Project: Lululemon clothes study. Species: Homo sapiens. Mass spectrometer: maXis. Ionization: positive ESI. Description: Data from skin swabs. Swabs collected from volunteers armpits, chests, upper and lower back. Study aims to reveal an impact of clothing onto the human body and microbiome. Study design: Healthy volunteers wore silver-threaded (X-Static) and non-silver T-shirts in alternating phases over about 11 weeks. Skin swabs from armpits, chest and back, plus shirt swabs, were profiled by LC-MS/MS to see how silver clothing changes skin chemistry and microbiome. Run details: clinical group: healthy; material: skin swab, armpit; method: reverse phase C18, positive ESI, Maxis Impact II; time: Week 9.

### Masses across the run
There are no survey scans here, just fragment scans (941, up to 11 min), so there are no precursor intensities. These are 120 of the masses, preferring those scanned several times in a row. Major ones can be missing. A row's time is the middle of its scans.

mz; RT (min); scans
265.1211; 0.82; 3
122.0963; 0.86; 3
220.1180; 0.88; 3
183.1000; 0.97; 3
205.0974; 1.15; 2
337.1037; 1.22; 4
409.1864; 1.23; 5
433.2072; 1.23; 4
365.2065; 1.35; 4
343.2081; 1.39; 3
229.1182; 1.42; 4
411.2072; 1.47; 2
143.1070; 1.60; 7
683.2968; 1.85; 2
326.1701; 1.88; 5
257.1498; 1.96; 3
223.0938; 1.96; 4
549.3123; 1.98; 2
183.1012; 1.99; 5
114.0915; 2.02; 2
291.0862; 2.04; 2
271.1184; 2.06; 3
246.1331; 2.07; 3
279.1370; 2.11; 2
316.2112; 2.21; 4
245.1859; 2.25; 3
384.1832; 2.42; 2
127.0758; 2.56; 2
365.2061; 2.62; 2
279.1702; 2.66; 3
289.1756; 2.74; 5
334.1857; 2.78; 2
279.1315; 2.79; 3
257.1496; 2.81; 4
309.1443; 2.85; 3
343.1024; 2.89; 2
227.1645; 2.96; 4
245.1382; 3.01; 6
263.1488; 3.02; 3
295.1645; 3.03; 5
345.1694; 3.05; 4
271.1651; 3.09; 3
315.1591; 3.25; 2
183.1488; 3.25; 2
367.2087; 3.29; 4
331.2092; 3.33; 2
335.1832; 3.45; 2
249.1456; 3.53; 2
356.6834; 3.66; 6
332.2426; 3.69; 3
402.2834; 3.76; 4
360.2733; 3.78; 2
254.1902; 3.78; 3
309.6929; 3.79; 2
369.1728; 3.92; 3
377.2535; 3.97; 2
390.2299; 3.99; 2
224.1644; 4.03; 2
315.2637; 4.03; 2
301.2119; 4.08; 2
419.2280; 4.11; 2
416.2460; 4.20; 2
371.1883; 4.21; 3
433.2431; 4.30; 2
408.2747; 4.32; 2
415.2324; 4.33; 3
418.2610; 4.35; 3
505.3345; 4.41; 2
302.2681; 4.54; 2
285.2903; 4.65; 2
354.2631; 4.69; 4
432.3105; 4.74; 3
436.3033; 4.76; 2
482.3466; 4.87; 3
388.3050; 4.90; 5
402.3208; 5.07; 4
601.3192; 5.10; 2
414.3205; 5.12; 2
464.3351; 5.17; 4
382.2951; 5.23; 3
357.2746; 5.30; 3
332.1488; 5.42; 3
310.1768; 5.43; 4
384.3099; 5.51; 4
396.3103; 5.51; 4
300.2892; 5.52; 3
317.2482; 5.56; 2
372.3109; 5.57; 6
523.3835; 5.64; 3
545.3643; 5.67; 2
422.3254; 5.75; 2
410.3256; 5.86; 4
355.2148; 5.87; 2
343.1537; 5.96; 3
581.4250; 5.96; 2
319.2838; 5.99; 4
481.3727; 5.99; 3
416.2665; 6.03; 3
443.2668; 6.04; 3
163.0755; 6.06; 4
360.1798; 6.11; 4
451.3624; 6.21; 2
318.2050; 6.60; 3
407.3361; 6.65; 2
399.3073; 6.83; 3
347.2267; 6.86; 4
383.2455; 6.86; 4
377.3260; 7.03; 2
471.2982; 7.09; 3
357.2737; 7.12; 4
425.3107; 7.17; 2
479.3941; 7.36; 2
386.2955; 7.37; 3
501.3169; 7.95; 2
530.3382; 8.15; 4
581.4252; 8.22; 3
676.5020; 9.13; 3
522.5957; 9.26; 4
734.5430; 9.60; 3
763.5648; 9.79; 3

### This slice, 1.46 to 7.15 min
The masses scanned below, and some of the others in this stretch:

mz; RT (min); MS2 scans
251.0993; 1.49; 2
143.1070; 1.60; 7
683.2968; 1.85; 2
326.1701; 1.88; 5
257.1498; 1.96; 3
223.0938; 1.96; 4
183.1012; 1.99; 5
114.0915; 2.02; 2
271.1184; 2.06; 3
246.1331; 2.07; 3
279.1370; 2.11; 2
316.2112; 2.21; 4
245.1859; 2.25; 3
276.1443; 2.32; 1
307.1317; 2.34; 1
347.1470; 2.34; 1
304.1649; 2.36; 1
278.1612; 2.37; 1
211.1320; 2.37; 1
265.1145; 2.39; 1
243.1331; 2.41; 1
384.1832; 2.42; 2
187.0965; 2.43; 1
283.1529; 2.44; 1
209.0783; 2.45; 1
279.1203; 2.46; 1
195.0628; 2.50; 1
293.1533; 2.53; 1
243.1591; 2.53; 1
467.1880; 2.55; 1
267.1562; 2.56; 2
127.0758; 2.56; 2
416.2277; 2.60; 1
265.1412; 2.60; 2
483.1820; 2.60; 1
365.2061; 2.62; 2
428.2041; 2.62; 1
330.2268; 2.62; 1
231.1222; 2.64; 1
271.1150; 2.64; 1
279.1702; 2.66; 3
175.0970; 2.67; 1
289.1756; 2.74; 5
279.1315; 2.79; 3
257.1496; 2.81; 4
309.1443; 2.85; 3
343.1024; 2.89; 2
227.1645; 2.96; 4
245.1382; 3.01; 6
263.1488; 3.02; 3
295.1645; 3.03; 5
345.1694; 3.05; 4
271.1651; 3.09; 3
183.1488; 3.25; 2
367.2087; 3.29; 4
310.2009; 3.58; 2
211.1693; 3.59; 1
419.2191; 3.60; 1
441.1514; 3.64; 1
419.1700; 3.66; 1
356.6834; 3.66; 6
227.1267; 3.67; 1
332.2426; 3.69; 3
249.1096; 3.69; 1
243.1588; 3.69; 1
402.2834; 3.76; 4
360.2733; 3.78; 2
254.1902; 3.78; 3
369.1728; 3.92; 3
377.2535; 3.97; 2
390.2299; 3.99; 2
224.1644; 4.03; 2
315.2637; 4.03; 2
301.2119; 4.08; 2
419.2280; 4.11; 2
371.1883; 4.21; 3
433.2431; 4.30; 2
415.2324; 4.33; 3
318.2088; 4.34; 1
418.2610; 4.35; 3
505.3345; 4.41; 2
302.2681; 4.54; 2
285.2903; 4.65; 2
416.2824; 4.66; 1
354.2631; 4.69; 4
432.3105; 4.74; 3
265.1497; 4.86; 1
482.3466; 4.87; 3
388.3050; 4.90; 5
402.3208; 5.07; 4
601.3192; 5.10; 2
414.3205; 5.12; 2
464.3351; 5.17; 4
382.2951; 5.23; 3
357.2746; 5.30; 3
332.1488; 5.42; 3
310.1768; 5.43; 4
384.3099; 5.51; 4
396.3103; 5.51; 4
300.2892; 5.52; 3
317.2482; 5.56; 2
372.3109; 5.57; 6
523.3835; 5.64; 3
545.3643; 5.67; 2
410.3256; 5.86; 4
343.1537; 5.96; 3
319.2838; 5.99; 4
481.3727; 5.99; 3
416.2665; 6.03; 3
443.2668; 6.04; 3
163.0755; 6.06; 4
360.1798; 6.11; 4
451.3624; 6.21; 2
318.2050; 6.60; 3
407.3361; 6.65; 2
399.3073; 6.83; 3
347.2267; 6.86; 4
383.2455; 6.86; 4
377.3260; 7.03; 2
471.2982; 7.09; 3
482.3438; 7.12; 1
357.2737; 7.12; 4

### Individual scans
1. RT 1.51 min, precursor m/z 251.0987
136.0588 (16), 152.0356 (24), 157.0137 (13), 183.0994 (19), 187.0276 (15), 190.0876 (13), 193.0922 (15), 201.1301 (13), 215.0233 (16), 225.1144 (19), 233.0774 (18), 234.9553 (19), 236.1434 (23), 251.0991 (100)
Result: Ion formula C10H16N2NaO4+; adduct and structure open. This ion alone may not settle the call.

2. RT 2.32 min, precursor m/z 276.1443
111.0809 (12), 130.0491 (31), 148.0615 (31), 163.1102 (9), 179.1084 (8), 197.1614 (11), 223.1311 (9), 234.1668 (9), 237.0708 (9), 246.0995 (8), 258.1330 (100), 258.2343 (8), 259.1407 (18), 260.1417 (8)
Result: C12H22NO6+; most likely C12H21NO6 as [M+H]+. No structure assigned. This scan alone may not settle the call.
Ranked candidates for C12H21NO6 [M+H]+: CCCC(O)CCC(=O)NC(CCC(=O)O)C(=O)O (in silico) 7%; 2-(3-hydroxyheptanoylamino)pentanedioic acid, CCCCC(O)CC(=O)NC(CCC(=O)O)C(=O)O (in silico) 7%; other 86%
Fragment ions: 258.1330: C12H20NO5+ (loss of H2O); 246.0995: C10H16NO6+ (loss of C2H6); 179.1084: C11H15O2+; 163.1102: C11H15O+; 148.0615: C5H10NO4+ (loss of C7H12O2); 130.0491: C5H8NO3+ (loss of C7H14O3); 111.0809: C7H11O+ (loss of C5H11NO5)

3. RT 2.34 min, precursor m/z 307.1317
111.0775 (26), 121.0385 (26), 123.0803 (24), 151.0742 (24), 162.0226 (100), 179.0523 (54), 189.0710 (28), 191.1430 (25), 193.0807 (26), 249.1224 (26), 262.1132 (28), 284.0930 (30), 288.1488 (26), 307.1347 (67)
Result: Losses from the precursor: CH3NO to 262.1132. Formula: undetermined. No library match.

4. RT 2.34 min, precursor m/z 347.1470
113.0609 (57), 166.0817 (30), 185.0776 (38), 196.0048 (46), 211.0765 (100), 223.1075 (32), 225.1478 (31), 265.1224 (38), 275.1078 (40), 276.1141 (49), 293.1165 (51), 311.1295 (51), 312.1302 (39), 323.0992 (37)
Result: Best ion formula, uncertain: C19H23O6+. This scan alone may not settle the call. Much of the strong signal is not assigned to this ion.

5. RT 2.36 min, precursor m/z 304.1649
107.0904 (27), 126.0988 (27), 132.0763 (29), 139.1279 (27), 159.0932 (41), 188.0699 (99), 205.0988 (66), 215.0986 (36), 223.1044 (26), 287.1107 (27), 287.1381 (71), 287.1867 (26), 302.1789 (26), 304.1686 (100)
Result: [M+H]+ of C16H21N3O3; a weak lead is Val-trp, CC(C)C(N)C(=O)NC(Cc1c[nH]c2ccccc12)C(=O)O or something close to it.

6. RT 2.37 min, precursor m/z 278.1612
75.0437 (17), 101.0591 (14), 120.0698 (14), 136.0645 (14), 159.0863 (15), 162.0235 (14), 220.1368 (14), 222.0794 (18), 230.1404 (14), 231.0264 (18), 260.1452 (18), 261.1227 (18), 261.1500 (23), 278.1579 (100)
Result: Best ion formula, uncertain: C12H24NO6+. This ion alone may not settle the call.

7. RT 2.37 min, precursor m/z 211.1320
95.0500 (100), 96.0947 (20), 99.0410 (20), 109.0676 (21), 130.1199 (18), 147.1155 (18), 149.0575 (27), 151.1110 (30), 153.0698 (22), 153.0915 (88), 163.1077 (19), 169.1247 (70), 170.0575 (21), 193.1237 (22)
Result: C12H19O3+; most likely C12H18O3 as [M+H]+. No structure assigned. Much of the strong signal is not assigned to this ion.

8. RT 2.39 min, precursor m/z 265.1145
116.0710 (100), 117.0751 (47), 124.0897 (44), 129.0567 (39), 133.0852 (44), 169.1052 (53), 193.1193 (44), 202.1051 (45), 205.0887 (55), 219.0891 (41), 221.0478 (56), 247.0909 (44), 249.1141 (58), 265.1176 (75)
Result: Best ion formula, uncertain: C11H18N2NaO4+. This ion alone may not settle the call.

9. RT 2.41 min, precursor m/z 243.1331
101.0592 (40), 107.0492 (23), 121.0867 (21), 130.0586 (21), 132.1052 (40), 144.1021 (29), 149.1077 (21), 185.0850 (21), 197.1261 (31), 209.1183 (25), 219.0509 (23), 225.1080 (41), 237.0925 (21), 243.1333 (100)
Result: Ion formula C11H19N2O4+; adduct and structure open. This scan alone may not settle the call.

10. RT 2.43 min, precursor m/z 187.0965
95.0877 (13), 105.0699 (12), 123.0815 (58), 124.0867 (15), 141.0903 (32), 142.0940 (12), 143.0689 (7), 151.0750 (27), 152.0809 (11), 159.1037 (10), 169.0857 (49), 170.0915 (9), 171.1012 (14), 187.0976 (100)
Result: C9H15O4+; most likely C9H14O4 as [M+H]+. No structure assigned.
Fragment ions: 187.0976: C9H15O4+ (precursor); 169.0857: C9H13O3+ (loss of H2O); 151.0750: C9H11O2+ (loss of 2 H2O); 143.0689: C7H11O3+ (loss of C2H4O); 141.0903: C8H13O2+ (loss of CH2O2); 123.0815: C8H11O+ (loss of CH2O2 + H2O); 105.0699: C8H9+

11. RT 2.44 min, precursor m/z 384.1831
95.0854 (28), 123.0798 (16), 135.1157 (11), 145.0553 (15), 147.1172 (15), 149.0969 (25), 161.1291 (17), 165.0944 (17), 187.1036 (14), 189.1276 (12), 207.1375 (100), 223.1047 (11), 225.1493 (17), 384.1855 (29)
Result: Candidate ion formulas, none certain: C19H30NO5S+, score 0.38. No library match.

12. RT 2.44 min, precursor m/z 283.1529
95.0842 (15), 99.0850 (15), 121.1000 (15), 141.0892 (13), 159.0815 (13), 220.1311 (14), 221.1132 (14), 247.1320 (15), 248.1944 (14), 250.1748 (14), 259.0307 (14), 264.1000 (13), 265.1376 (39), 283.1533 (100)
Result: Best ion formula, uncertain: C15H23O5+. This scan alone may not settle the call.

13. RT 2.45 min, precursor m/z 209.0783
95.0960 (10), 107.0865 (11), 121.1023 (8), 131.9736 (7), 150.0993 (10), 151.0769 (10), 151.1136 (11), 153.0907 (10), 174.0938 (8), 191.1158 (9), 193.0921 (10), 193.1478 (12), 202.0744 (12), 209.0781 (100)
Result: Comes out with scan 10, and the two masses fit one molecule, C9H14O4, as [M+H]+ there and [M+Na]+ here. That would make the ion C9H14NaO4+.

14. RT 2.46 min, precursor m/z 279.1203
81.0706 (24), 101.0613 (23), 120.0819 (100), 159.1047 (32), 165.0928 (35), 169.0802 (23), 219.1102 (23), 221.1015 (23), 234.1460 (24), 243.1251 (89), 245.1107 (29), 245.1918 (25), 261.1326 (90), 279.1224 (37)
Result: By mass alone: 101.0613 C5H9O2+, 81.0706 C6H9+. Formula: undetermined. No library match.

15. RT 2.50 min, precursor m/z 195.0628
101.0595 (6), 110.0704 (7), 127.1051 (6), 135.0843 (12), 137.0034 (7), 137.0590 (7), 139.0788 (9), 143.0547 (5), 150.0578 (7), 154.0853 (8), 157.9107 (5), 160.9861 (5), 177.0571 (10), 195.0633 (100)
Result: Best ion formula, uncertain: C8H12NaO4+. This ion alone may not settle the call.

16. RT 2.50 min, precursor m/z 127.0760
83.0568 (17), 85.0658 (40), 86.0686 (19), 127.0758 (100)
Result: Best ion formula, uncertain: C7H11O2+.
Ranked candidates for C7H10O2 [M+H]+: 3-methylbuta-1,3-dien-2-yl acetate, C=C(C)C(=C)OC(C)=O 27%; other 73%
Fragment ions: 127.0758: C7H11O2+ (precursor); 85.0658: C5H9O+ (loss of C2H2O)

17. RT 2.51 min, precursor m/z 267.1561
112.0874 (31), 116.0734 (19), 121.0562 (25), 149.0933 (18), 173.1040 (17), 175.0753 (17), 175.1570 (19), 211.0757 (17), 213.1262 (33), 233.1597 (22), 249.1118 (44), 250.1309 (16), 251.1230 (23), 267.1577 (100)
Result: Best ion formula, uncertain: C15H23O4+. This scan alone may not settle the call. Much of the strong signal is not assigned to this ion.

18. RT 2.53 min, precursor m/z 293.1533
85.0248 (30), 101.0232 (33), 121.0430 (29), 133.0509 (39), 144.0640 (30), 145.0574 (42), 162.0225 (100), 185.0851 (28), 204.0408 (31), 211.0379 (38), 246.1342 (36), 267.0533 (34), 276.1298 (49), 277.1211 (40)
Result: Candidate ion formulas, none certain: C12H25N2O4S+, score 0.59. Top candidate: [M+H]+ of C12H24N2O4S. Under C12H25N2O4S+: fragments: 277.1211 C11H21N2O4S+, 276.1298 C12H22NO4S+, 162.0225 C5H8NO3S+, 144.0640 C6H10NO3+, 133.0509 C5H9O4+, 121.0430 C3H9N2OS+, 101.0232 C4H5O3+. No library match.

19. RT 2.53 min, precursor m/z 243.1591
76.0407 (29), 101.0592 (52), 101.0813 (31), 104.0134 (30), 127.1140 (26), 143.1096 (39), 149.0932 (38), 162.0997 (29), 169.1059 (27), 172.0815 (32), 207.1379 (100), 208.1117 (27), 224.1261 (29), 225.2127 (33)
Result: Best ion formula, uncertain: C13H23O4+. This scan alone may not settle the call. Much of the strong signal is not assigned to this ion.

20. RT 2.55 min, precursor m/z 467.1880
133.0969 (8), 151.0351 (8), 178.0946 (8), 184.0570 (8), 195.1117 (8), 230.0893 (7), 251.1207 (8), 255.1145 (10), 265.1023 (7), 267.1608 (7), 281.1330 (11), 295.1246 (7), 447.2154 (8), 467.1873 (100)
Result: Best ion formula, uncertain: C21H32NaO10+. This ion alone may not settle the call.

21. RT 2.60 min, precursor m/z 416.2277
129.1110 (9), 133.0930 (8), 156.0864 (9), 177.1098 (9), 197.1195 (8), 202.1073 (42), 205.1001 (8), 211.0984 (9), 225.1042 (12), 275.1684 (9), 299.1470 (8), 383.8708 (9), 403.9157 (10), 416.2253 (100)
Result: Ion formula C20H34NO8+; adduct and structure open. This scan alone may not settle the call.

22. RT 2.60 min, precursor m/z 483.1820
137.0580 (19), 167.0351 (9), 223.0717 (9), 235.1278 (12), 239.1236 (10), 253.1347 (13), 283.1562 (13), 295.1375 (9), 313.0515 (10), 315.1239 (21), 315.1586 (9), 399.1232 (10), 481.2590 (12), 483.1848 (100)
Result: [M+Na]+ of C21H32O11; a weak lead is CC(CCc1ccc(O)cc1)OC1OC(COC2OCC(O)(CO)C2O)C(O)C(O)C1O or something close to it. This ion alone may not settle the call.
Fragment ions: 483.1848: C21H32NaO11+ (precursor); 399.1232: C16H24NaO10+ (loss of C5H8O); 313.0515: C11H14NaO9+ (loss of C10H18O2); 295.1375: C12H23O8+ (loss of C9H9NaO3); 283.1562: C15H23O5+; 239.1236: C11H20NaO4+; 235.1278: C12H20NaO3+; 167.0351: C8H7O4+

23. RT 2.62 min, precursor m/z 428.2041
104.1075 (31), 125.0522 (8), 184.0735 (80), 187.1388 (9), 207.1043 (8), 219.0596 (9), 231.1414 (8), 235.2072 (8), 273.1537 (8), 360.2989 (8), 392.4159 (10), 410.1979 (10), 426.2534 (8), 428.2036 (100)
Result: A weak lead: LPC 9:1;O2, C17H34NO9P, [M+H]+.
Fragment ions: 428.2036: C17H35NO9P+ (precursor); 410.1979: C17H33NO8P+ (loss of H2O); 235.2072: C16H27O+; 184.0735: C5H15NO4P+; 104.1075: C5H14NO+

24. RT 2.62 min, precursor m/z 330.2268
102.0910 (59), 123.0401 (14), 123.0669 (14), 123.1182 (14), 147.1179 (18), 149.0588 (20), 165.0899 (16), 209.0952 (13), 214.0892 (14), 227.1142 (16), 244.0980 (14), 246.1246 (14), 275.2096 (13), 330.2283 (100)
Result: Ion formula C17H32NO5+; adduct and structure open. This scan alone may not settle the call.

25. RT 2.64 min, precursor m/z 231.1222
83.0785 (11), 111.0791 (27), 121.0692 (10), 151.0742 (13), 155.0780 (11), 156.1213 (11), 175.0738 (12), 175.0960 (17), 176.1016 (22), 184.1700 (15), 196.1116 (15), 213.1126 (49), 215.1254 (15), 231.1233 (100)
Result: Best ion formula, uncertain: C11H19O5+. This scan alone may not settle the call.

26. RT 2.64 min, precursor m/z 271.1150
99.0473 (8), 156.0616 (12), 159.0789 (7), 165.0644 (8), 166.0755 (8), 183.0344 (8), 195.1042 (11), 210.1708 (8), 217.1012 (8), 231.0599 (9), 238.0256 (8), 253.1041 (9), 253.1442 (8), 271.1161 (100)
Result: Ion formula C11H20NaO6+; adduct and structure open. This ion alone may not settle the call.

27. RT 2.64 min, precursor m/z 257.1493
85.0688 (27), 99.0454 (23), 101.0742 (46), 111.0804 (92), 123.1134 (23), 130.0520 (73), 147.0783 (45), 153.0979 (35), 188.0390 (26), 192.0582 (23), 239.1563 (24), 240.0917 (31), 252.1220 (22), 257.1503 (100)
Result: Best ion formula, uncertain: C12H21N2O4+.

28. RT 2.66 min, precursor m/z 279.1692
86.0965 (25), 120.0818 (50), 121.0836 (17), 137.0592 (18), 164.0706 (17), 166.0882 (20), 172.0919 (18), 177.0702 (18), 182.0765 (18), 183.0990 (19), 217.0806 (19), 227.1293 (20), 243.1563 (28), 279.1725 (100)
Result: Ion formula C15H23N2O3+; adduct and structure open. This scan alone may not settle the call. Much of the strong signal is not assigned to this ion.

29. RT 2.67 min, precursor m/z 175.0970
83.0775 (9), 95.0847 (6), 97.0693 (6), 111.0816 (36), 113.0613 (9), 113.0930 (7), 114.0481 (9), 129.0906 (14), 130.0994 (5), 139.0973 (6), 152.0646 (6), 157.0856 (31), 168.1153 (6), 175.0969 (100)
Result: C8H15O4+; most likely C8H14O4 as [M+H]+. No structure assigned.
Fragment ions: 175.0969: C8H15O4+ (precursor); 157.0856: C8H13O3+ (loss of H2O); 129.0906: C7H13O2+ (loss of CH2O2); 113.0613: C6H9O2+ (loss of C2H6O2); 111.0816: C7H11O+ (loss of CH2O2 + H2O); 95.0847: C7H11+ (loss of CH4O4)

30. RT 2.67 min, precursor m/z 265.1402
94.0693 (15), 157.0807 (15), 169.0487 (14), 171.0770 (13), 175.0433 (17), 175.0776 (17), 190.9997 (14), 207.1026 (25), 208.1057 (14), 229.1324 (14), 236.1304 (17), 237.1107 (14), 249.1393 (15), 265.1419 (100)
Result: Best ion formula, uncertain: C15H21O4+. This scan alone may not settle the call.

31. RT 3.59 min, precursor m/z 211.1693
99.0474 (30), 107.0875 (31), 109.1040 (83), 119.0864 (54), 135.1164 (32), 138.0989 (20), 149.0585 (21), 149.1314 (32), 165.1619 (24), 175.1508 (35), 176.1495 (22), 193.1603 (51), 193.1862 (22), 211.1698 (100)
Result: Best ion formula, uncertain: C13H23O2+. Much of the strong signal is not assigned to this ion.

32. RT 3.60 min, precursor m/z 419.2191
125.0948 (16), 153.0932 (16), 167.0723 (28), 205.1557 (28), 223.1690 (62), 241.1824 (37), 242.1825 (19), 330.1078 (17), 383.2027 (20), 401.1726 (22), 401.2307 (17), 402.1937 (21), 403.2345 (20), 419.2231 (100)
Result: Losses from the precursor: NH3 to 402.1937. Formula: undetermined. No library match.

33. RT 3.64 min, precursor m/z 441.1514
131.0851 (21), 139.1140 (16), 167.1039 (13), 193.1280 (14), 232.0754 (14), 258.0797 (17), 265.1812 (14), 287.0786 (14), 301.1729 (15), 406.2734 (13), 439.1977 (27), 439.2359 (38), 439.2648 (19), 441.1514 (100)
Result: Best ion formula, uncertain: C22H26NaO8+. This ion alone may not settle the call.

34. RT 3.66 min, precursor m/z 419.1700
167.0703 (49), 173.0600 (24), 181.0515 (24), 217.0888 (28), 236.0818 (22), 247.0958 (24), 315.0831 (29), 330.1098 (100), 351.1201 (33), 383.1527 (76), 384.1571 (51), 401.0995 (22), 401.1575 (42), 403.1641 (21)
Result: C22H27O8+; most likely C22H26O8 as [M+H]+. No structure assigned.
Ranked candidates for C22H26O8 [M+H]+: syringaresinol, COc1cc(C2OCC3C(c4cc(OC)c(O)c(OC)c4)OCC23)cc(OC)c1O 21%; COc1ccc(C2OC(O)C3C(c4ccc(OC)c(OC)c4)OC(O)C23)cc1OC 8%; other 71%
Fragment ions: 401.1575: C22H25O7+ (loss of H2O); 383.1527: C22H23O6+ (loss of 2 H2O); 351.1201: C21H19O5+; 315.0831: C17H15O6+ (loss of C5H12O2); 247.0958: C14H15O4+ (loss of C8H12O4); 181.0515: C9H9O4+; 173.0600: C11H9O2+; 167.0703: C9H11O3+

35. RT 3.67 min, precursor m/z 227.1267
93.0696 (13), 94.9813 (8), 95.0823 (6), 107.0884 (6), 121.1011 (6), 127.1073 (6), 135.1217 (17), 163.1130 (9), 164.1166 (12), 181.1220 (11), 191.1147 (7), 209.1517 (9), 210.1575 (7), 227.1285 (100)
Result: Best ion formula, uncertain: C12H19O4+.

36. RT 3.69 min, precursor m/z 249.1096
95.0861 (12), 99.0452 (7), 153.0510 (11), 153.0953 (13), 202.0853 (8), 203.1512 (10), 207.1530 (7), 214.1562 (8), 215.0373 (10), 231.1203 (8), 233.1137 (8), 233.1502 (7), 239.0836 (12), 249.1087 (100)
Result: Best ion formula, uncertain: C12H18NaO4+. This ion alone may not settle the call.

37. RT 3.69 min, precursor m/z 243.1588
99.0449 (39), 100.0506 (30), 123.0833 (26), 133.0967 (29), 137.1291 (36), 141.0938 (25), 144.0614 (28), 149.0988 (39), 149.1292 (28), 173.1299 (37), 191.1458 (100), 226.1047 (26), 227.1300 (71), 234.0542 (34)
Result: Best ion formula, uncertain: C13H23O4+. This scan alone may not settle the call. Much of the strong signal is not assigned to this ion.

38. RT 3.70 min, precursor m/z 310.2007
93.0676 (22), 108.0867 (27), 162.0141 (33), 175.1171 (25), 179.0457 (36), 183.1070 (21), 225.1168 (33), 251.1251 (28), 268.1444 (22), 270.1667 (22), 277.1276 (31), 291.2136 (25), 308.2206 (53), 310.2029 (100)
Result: Best ion formula, uncertain: C17H28NO4+. This scan alone may not settle the call. Much of the strong signal is not assigned to this ion.

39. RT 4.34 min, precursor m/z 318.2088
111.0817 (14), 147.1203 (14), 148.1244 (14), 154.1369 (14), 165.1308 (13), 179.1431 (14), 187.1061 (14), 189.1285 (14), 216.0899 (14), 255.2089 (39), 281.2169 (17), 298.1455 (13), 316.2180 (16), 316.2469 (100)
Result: Formula: undetermined. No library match.

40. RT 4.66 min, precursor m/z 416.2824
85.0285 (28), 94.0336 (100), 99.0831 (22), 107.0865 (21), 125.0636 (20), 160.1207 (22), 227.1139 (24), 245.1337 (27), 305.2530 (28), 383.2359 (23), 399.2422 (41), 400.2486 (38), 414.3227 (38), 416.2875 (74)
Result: By mass alone: 107.0865 C8H11+. Formula: undetermined. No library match.

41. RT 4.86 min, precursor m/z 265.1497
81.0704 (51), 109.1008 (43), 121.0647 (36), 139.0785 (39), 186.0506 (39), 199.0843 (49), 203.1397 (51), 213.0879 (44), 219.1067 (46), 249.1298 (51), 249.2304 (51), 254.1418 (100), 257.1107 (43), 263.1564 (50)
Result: Losses from the precursor: C2H6O to 219.1067. By mass alone: 81.0704 C6H9+. Formula: undetermined. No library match.

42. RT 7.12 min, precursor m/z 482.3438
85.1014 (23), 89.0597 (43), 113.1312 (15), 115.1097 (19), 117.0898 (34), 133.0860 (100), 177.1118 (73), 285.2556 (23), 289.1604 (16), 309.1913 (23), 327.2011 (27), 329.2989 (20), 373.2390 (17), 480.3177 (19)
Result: By mass alone: 113.1312 C8H17+, 89.0597 C4H9O2+, 85.1014 C6H13+. Commonly read as 89.0597 (polyethylene glycol unit), though other structures fit. Formula: undetermined. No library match.

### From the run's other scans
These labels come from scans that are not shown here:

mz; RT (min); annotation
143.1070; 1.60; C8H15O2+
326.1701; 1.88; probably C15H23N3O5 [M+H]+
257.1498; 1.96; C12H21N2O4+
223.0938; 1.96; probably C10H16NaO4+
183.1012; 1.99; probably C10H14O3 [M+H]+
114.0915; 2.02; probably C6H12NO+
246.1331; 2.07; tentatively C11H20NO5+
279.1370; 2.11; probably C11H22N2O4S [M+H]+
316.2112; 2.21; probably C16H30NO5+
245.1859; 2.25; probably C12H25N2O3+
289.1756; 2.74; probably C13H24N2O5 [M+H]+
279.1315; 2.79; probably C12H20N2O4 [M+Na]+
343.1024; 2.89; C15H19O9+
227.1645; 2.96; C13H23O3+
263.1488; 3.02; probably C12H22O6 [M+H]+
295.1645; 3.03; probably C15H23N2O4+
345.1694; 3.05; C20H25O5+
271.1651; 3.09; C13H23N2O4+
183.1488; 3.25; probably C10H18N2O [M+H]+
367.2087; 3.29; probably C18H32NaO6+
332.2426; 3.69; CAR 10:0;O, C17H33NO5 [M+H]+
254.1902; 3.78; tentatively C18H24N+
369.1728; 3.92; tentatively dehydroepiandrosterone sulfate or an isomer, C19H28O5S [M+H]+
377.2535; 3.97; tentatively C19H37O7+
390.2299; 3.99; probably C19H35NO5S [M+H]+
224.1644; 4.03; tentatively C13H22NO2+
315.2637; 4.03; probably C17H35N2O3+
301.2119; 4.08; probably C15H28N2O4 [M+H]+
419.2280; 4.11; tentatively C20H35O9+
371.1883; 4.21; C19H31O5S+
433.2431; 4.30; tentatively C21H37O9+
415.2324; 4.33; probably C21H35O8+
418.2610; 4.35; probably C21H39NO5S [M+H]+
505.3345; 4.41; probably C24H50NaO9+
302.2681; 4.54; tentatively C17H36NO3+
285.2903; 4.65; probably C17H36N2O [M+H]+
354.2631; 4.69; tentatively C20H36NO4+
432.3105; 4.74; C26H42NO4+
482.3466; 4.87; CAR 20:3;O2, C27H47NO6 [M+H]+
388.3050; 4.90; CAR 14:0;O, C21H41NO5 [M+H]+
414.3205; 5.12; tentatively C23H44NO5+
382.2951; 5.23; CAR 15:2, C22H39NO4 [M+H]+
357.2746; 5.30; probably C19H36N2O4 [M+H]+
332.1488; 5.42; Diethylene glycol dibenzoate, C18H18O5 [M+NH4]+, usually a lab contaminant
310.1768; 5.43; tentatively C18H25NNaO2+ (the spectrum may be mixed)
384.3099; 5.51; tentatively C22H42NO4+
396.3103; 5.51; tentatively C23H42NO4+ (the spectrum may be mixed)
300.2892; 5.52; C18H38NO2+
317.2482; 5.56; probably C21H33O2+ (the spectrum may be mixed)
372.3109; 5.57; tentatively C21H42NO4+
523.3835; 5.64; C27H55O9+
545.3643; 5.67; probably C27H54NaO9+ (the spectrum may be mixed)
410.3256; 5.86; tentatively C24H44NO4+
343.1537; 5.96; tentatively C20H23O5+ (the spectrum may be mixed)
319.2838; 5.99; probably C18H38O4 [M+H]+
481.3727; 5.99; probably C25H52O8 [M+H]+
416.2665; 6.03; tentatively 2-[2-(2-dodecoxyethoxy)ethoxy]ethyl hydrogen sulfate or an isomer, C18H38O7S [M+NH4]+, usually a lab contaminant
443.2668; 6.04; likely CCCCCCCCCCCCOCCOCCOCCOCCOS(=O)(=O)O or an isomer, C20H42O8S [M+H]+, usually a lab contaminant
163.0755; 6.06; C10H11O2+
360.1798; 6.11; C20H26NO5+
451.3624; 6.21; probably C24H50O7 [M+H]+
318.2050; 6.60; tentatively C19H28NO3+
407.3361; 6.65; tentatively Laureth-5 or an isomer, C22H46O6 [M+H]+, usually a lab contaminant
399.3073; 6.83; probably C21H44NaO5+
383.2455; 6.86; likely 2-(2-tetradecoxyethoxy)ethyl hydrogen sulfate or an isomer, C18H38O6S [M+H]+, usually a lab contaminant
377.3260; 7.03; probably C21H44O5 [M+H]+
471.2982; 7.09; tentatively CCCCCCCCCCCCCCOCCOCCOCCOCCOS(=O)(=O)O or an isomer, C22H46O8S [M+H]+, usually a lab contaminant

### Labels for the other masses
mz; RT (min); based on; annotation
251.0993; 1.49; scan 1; probably C10H16N2NaO4+
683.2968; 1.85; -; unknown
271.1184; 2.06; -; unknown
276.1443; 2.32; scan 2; probably C12H21NO6 [M+H]+
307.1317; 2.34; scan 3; unknown
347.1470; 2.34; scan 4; tentatively C19H23O6+ (the spectrum may be mixed)
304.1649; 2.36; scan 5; tentatively Val-trp or an isomer, C16H21N3O3 [M+H]+
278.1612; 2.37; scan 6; tentatively C12H24NO6+
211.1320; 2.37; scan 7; probably C12H18O3 [M+H]+ (the spectrum may be mixed)
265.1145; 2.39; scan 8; tentatively C11H18N2NaO4+
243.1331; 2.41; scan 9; probably C11H19N2O4+
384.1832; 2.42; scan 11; unknown
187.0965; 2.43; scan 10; probably C9H14O4 [M+H]+
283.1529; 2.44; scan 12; tentatively C15H23O5+
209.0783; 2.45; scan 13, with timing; probably [M+Na]+ of the molecule that gives 187.0965 (C9H14O4)
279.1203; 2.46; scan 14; unknown
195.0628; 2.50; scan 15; tentatively C8H12NaO4+
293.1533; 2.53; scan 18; unknown
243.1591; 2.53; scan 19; tentatively C13H23O4+ (the spectrum may be mixed)
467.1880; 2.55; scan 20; tentatively C21H32NaO10+
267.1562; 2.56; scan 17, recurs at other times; tentatively C15H23O4+ (the spectrum may be mixed) (perhaps background, or a peak's tail)
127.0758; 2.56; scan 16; tentatively C7H11O2+
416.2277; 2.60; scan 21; probably C20H34NO8+
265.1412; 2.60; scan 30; tentatively C15H21O4+
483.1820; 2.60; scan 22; tentatively CC(CCc1ccc(O)cc1)OC1OC(COC2OCC(O)(CO)C2O)C(O)C(O)C1O or an isomer, C21H32O11 [M+Na]+
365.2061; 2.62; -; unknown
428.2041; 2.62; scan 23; tentatively LPC 9:1;O2, C17H34NO9P [M+H]+
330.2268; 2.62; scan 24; probably C17H32NO5+
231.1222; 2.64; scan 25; tentatively C11H19O5+
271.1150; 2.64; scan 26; probably C11H20NaO6+
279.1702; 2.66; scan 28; probably C15H23N2O3+ (the spectrum may be mixed)
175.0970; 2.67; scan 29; probably C8H14O4 [M+H]+
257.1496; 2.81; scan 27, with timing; probably [M+H]+ of the molecule that gives 279.1315 (C12H20N2O4)
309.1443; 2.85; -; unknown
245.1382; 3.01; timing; probably [M+H-H2O]+ of the molecule that gives 263.1488 (C12H22O6)
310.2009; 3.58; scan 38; tentatively C17H28NO4+ (the spectrum may be mixed)
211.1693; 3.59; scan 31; tentatively C13H23O2+ (the spectrum may be mixed)
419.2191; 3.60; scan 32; unknown
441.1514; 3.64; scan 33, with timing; probably [M+Na]+ of the molecule that gives 419.1700 (C22H26O8)
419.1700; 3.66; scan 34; probably C22H26O8 [M+H]+
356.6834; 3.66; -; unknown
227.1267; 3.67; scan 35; tentatively C12H19O4+
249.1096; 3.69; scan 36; tentatively C12H18NaO4+
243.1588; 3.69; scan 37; tentatively C13H23O4+ (the spectrum may be mixed)
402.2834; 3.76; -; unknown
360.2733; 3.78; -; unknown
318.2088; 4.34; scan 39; unknown
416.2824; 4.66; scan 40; unknown
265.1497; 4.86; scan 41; unknown
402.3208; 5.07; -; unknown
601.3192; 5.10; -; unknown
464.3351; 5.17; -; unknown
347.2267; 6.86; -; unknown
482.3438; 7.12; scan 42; unknown
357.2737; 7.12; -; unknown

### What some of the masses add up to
- At 2.43 min, 2 masses probably come from one molecule, C9H14O4: 187.0965 [M+H]+ and 209.0783 [M+Na]+.
- At 2.79 min, 2 masses probably come from one molecule, C12H20N2O4: 279.1315 [M+Na]+ and 257.1496 [M+H]+.
- At 3.02 min, 2 masses probably come from one molecule, C12H22O6: 263.1488 [M+H]+ and 245.1382 [M+H-H2O]+.
- At 3.66 min, 2 masses probably come from one molecule, C22H26O8: 419.1700 [M+H]+ and 441.1514 [M+Na]+.